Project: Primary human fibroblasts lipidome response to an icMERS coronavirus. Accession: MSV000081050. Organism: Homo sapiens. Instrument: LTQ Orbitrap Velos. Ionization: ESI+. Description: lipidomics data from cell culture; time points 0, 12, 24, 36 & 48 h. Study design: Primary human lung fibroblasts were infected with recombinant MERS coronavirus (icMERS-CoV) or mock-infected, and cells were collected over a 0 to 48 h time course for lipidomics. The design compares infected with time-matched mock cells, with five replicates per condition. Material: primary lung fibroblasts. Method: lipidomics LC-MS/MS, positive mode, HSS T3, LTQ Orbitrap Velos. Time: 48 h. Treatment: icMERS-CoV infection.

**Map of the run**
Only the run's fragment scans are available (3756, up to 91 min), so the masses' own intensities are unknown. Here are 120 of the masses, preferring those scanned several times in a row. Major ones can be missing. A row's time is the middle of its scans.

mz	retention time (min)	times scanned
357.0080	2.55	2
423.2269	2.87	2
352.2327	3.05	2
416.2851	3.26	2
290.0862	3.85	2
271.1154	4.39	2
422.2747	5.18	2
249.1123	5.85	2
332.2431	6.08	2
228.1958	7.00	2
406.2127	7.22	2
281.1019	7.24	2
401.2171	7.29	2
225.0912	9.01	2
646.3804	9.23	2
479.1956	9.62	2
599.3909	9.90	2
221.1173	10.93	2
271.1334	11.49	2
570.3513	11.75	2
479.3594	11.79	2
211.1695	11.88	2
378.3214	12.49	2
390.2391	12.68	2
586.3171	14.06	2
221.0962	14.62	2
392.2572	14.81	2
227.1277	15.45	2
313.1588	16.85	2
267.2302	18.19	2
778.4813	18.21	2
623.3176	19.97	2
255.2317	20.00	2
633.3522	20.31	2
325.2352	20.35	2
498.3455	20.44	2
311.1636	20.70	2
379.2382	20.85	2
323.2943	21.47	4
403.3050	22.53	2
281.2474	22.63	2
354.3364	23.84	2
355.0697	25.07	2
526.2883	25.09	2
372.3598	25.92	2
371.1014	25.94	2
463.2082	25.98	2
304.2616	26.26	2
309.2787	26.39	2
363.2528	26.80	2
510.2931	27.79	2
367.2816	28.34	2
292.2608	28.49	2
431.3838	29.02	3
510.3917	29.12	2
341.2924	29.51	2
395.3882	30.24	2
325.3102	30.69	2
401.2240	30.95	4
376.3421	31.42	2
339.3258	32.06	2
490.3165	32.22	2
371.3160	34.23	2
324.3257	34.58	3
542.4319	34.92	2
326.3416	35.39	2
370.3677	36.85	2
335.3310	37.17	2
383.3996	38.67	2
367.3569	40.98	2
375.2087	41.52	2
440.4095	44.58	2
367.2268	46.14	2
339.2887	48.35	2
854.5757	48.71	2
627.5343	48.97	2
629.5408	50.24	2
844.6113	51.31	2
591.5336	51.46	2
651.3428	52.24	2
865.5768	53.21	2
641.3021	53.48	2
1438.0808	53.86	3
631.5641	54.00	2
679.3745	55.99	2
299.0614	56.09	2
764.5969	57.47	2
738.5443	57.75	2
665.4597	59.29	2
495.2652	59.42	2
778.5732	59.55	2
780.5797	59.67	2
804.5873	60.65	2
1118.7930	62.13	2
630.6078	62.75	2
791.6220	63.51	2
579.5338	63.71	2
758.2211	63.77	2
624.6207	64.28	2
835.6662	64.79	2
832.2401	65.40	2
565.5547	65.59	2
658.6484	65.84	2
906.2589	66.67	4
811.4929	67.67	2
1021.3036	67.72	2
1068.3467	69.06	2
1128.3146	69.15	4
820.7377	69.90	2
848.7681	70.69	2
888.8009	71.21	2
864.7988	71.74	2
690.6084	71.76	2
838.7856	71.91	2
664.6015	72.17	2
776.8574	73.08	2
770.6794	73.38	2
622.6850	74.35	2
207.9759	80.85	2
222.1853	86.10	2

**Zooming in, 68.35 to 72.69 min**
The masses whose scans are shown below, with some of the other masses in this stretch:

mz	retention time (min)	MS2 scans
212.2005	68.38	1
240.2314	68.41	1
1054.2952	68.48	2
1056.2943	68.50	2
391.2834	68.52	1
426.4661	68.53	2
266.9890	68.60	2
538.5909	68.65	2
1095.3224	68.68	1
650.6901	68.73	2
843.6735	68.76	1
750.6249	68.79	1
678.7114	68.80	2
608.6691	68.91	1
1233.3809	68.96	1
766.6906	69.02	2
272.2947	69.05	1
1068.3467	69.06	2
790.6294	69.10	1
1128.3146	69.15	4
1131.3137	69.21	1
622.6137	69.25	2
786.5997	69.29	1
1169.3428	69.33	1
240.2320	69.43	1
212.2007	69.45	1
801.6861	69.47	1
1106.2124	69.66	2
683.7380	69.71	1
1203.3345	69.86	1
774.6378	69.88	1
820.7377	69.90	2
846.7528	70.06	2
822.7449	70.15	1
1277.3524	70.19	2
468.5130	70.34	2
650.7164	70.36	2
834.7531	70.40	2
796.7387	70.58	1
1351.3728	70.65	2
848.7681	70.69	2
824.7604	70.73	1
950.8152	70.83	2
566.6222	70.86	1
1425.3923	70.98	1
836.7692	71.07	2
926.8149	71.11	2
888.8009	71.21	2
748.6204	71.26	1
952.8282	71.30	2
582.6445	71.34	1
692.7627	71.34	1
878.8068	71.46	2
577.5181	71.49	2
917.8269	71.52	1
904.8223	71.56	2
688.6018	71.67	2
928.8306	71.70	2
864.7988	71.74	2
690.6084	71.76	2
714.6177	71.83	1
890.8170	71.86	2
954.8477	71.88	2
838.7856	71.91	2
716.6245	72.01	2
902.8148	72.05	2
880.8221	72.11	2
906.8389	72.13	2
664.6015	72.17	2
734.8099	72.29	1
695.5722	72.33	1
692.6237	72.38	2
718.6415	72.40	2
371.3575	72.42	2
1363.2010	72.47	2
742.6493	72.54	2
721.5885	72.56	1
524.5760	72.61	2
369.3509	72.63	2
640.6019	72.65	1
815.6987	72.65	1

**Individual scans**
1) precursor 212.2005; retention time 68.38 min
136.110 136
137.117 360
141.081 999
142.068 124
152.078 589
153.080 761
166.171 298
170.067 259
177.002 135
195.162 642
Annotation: Tentative composition C13H26NO+. Much of the strong signal is not assigned to this ion.

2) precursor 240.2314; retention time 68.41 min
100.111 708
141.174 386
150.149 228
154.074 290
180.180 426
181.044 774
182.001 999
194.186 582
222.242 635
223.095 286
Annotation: Unknown.

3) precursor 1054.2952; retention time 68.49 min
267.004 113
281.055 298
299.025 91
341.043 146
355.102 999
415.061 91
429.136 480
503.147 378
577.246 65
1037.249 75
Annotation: Reads as siloxane background ion. A better scan would help confirm this. (p = 0.93)

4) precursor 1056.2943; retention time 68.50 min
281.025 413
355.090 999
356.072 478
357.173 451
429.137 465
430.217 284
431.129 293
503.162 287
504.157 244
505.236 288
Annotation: Reads as siloxane background ion. A better scan would help confirm this. (p = 0.93)

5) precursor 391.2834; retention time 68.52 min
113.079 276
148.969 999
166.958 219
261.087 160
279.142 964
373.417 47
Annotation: Tentative composition C24H39O4+. A better scan would help confirm this. Much of the strong signal is not assigned to this ion.

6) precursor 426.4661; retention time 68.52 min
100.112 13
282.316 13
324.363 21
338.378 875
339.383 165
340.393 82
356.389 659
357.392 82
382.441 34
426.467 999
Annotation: The ion is C28H60NO+. (p = 0.98). Class: Organonitrogen compounds.
Annotated peaks:
338.378 C23H48N+ (C5H12O lost)
340.393 C23H50N+ (C5H10O lost)
356.389 C23H50NO+ (C5H10 lost)
426.467 precursor

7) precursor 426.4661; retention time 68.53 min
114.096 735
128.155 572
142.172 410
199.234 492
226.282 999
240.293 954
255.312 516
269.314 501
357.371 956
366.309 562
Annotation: The ion is C28H60NO+. A better scan would help confirm this. Much of the strong signal is not assigned to this ion.

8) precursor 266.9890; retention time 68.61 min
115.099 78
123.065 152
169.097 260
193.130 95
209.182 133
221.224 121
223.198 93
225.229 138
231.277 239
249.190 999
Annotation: Reads as inorganic or metal-containing ion. A better scan would help confirm this. (p = 0.78)

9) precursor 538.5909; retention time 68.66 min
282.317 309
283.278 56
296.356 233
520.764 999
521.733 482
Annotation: Reads as inorganic or metal-containing ion. (p = 0.80)

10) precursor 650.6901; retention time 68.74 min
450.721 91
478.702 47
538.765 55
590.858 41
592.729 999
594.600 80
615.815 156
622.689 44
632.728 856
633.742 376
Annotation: Reads as inorganic or metal-containing ion. A better scan would help confirm this. (p = 0.76)

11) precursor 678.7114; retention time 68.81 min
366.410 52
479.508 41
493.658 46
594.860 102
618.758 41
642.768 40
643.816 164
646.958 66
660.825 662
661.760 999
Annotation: Tentative composition C45H92NO2+. A better scan would help confirm this.

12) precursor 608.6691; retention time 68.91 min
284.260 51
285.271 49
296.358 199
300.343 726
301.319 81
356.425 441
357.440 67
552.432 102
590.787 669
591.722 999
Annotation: Tentative composition C41H86NO+. A better scan would help confirm this.

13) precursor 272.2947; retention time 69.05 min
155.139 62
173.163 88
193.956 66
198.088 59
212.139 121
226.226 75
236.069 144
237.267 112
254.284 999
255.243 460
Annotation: Tentative composition C17H38NO+. (p = 0.88).
Annotated peaks:
254.284 C17H36N+ (H2O lost)
Chance of each structure for C17H37NO [M+H]+:
1-desoxymethylsphinganine (m17:0), CCCCCCCCCCCCCCCC(O)CN 0.07
not listed 0.93

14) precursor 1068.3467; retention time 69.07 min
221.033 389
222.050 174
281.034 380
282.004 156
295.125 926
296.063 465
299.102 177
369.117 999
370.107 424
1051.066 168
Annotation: Reads as siloxane background ion. A better scan would help confirm this. (p = 0.93)

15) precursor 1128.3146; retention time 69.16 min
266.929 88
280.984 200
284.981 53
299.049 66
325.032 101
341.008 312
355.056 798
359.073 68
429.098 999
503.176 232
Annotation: Reads as siloxane background ion. A better scan would help confirm this. (p = 0.93)

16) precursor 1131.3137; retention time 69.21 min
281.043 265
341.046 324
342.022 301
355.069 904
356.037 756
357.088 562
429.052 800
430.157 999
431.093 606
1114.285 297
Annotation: Reads as siloxane background ion. A better scan would help confirm this. (p = 0.93)

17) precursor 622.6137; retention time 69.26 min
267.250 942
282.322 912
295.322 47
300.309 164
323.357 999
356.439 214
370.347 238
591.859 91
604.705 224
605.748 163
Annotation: Tentative composition C40H80NO3+. A better scan would help confirm this.

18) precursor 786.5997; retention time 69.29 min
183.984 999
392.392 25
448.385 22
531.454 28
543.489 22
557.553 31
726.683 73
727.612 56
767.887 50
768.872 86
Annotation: Tentative composition C44H85NO8P+. A better scan would help confirm this. Much of the strong signal is not assigned to this ion.

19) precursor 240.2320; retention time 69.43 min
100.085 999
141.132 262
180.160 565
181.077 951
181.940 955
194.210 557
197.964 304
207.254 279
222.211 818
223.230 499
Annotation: Unknown.

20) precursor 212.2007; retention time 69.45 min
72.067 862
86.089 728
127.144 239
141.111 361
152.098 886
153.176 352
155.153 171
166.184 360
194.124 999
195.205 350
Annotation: Tentative composition C13H26NO+. Much of the strong signal is not assigned to this ion.

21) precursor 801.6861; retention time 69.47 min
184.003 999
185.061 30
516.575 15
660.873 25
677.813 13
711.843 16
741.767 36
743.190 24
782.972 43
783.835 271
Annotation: Tentative composition C46H94N2O6P+. A better scan would help confirm this.

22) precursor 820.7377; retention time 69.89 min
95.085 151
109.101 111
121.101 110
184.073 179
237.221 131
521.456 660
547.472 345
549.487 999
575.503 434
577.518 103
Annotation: [M+NH4]+ of TG 48:2, C51H94O6 (rule-based lipid annotation).
Annotated peaks:
95.085 C7H11+
109.101 C8H13+
121.101 C9H13+
237.221 C16H29O+
521.456 C33H61O4+
547.472 C35H63O4+
549.487 C35H65O4+
575.503 C37H67O4+
577.518 C37H69O4+

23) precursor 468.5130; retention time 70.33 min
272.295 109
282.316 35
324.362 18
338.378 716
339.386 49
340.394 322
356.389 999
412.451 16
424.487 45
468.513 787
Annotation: Likely formula C31H66NO ([M]+, ion C31H66NO+). (p = 0.85).
Annotated peaks:
272.295 C17H38NO+
338.378 C23H48N+
340.394 C23H50N+
356.389 C23H50NO+
424.487 C29H62N+ (C2H4O lost)
468.513 precursor

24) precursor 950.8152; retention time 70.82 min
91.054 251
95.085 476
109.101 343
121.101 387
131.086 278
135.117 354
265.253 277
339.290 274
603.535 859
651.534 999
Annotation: Level 3: TG 58:7 | C61H104O6 | [M+NH4]+.
Annotated peaks:
91.054 C7H7+
95.085 C7H11+
109.101 C8H13+
121.101 C9H13+
131.086 C10H11+
135.117 C10H15+
265.253 C18H33O+
339.290 C21H39O3+
603.535 C39H71O4+
651.534 C43H71O4+

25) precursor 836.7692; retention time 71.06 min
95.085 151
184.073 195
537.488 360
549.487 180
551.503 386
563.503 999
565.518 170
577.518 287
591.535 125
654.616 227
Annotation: Lipid: TG 49:1 (C52H98O6, [M+NH4]+). Sum composition; the individual chains are not resolved.
Annotated peaks:
95.085 C7H11+
537.488 C34H65O4+
549.487 C35H65O4+
551.503 C35H67O4+
563.503 C36H67O4+
565.518 C36H69O4+
577.518 C37H69O4+
591.535 C38H71O4+

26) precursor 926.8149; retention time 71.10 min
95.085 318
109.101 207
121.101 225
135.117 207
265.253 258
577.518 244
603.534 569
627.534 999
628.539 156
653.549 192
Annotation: Level 3: TG 56:5 | C59H104O6 | [M+NH4]+. Sum composition; the individual chains are not resolved.
Annotated peaks:
95.085 C7H11+
109.101 C8H13+
121.101 C9H13+
135.117 C10H15+
265.253 C18H33O+
577.518 C37H69O4+
603.534 C39H71O4+
627.534 C41H71O4+
653.549 C43H73O4+

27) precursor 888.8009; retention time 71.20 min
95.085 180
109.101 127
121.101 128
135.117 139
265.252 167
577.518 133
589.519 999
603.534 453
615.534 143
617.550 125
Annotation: [M+NH4]+ of TG 53:3, C56H102O6 (rule-based lipid annotation).
Annotated peaks:
95.085 C7H11+
109.101 C8H13+
121.101 C9H13+
135.117 C10H15+
265.252 C18H33O+
577.518 C37H69O4+
589.519 C38H69O4+
603.534 C39H71O4+
615.534 C40H71O4+
617.550 C40H73O4+

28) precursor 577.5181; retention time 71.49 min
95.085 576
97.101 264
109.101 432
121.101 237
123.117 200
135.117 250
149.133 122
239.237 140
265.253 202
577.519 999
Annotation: The ion is C37H69O4+. (p = 1.00). Class: Glycerolipids.
Annotated peaks:
95.085 C7H11+
97.101 C7H13+
109.101 C8H13+
121.101 C9H13+
123.117 C9H15+
135.117 C10H15+
149.133 C11H17+
239.237 C16H31O+
265.253 C18H33O+
577.519 precursor

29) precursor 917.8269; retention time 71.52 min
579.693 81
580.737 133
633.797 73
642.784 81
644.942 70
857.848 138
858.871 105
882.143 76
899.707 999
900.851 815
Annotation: Tentative composition C57H109N2O6+. This ion alone may not settle the call. Much of the strong signal is not assigned to this ion.

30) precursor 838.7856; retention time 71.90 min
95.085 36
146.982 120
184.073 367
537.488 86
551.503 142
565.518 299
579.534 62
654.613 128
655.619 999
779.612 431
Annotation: triacylglycerol; TG 49:0; C52H100O6; [M+NH4]+.
Annotated peaks:
537.488 C34H65O4+
551.503 C35H67O4+
565.518 C36H69O4+
579.534 C37H71O4+

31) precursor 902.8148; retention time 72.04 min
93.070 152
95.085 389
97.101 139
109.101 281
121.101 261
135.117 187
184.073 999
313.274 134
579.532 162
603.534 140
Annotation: Level 3: C57H104O6 | [M+NH4]+ | TG 54:3 or isomer. Compound class: triacylglycerol.
Annotated peaks:
93.070 C7H9+
95.085 C7H11+
97.101 C7H13+
109.101 C8H13+
121.101 C9H13+
135.117 C10H15+
313.274 C19H37O3+
579.532 C37H71O4+
603.534 C39H71O4+

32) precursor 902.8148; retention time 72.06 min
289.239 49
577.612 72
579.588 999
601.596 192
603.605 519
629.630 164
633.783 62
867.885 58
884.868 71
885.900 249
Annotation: Tentative composition C57H108NO6+.
Annotated peaks:
289.239 C16H33O4+
579.588 C42H75+
603.605 C41H79O2+

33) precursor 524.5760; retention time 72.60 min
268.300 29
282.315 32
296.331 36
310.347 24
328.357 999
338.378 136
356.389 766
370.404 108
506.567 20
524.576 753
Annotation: The ion is C35H74NO+. (p = 0.98). Class: Organonitrogen compounds.
Annotated peaks:
328.357 C21H46NO+
338.378 C23H48N+
356.389 C23H50NO+
370.404 C24H52NO+
524.576 precursor

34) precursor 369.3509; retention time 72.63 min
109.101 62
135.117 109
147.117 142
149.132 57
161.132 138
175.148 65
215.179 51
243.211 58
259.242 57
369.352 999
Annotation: The ion is C27H45+. (p = 1.00). Class: Steroids and steroid derivatives.
Annotated peaks:
109.101 C8H13+
135.117 C10H15+
147.117 C11H15+
149.132 C11H17+
161.132 C12H17+
175.148 C13H19+
215.179 C16H23+
243.211 C18H27+
259.242 C19H31+
369.352 precursor

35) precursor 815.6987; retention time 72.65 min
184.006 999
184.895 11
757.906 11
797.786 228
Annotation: Tentative composition C47H96N2O6P+.

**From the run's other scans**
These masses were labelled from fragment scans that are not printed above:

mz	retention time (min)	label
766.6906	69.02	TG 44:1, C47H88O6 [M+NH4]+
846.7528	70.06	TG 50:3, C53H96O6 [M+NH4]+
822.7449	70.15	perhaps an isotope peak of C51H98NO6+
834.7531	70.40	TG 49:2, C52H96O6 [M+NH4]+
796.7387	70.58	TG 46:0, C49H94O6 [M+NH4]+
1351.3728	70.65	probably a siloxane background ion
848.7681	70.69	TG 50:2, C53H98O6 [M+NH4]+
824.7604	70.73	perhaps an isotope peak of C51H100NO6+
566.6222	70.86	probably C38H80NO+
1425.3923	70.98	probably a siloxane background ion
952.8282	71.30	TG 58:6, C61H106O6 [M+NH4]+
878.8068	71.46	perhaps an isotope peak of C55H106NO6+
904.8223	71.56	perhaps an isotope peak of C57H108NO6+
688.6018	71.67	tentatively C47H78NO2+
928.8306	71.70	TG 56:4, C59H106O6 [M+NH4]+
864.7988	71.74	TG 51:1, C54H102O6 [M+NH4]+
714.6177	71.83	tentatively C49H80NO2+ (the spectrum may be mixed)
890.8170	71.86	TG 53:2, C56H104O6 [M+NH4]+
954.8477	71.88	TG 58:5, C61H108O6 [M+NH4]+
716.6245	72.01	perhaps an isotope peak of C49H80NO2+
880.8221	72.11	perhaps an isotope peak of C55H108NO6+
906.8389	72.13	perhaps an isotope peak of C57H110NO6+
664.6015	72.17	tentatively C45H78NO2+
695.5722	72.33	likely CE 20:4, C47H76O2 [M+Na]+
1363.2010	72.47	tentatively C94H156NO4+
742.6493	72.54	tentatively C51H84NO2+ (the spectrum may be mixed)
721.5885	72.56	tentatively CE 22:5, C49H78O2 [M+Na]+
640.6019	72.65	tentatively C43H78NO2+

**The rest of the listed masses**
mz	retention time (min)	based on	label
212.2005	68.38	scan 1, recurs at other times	tentatively C13H26NO+ (the spectrum may be mixed) (perhaps background, or a peak's tail)
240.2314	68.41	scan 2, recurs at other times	no label (perhaps background, or a peak's tail)
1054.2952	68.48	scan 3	probably a siloxane background ion
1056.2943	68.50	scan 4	probably a siloxane background ion
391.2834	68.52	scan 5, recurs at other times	tentatively C24H39O4+ (the spectrum may be mixed) (perhaps background, or a peak's tail)
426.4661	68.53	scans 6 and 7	C28H60NO+
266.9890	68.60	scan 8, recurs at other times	probably an inorganic or metal-containing ion (perhaps background, or a peak's tail)
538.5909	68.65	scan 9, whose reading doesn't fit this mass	no label
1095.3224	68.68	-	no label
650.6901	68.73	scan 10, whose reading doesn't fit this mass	no label
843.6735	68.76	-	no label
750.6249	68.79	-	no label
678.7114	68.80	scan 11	tentatively C45H92NO2+
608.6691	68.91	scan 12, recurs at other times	tentatively C41H86NO+ (perhaps background, or a peak's tail)
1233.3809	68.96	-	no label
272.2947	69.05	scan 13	tentatively C17H38NO+
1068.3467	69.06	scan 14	probably a siloxane background ion
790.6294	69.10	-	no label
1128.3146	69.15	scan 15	probably a siloxane background ion
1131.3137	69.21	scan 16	probably a siloxane background ion
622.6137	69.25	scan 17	tentatively C40H80NO3+
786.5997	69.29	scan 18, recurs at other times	tentatively C44H85NO8P+ (the spectrum may be mixed) (perhaps background, or a peak's tail)
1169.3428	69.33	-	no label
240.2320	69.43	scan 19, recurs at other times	no label (perhaps background, or a peak's tail)
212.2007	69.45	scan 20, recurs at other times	tentatively C13H26NO+ (the spectrum may be mixed) (perhaps background, or a peak's tail)
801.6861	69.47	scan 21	tentatively C46H94N2O6P+
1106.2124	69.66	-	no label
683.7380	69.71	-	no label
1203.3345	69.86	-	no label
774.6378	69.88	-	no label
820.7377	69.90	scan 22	TG 48:2, C51H94O6 [M+NH4]+
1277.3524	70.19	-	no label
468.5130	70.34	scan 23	probably C31H66NO [M]+
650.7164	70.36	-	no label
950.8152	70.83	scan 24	TG 58:7, C61H104O6 [M+NH4]+
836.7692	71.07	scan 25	TG 49:1, C52H98O6 [M+NH4]+
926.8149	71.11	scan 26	TG 56:5, C59H104O6 [M+NH4]+
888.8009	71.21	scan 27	TG 53:3, C56H102O6 [M+NH4]+
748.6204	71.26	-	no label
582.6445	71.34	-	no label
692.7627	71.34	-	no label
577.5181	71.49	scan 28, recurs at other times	C37H69O4+ (perhaps background, or a peak's tail)
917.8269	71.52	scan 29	tentatively C57H109N2O6+ (the spectrum may be mixed)
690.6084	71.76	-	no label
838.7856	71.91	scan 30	TG 49:0, C52H100O6 [M+NH4]+
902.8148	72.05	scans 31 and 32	tentatively TG 54:3 or an isomer, C57H104O6 [M+NH4]+
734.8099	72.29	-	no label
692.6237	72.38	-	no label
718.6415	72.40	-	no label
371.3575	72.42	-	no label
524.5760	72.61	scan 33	C35H74NO+
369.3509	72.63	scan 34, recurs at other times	C27H45+ (perhaps background, or a peak's tail)
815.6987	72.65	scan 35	tentatively C47H96N2O6P+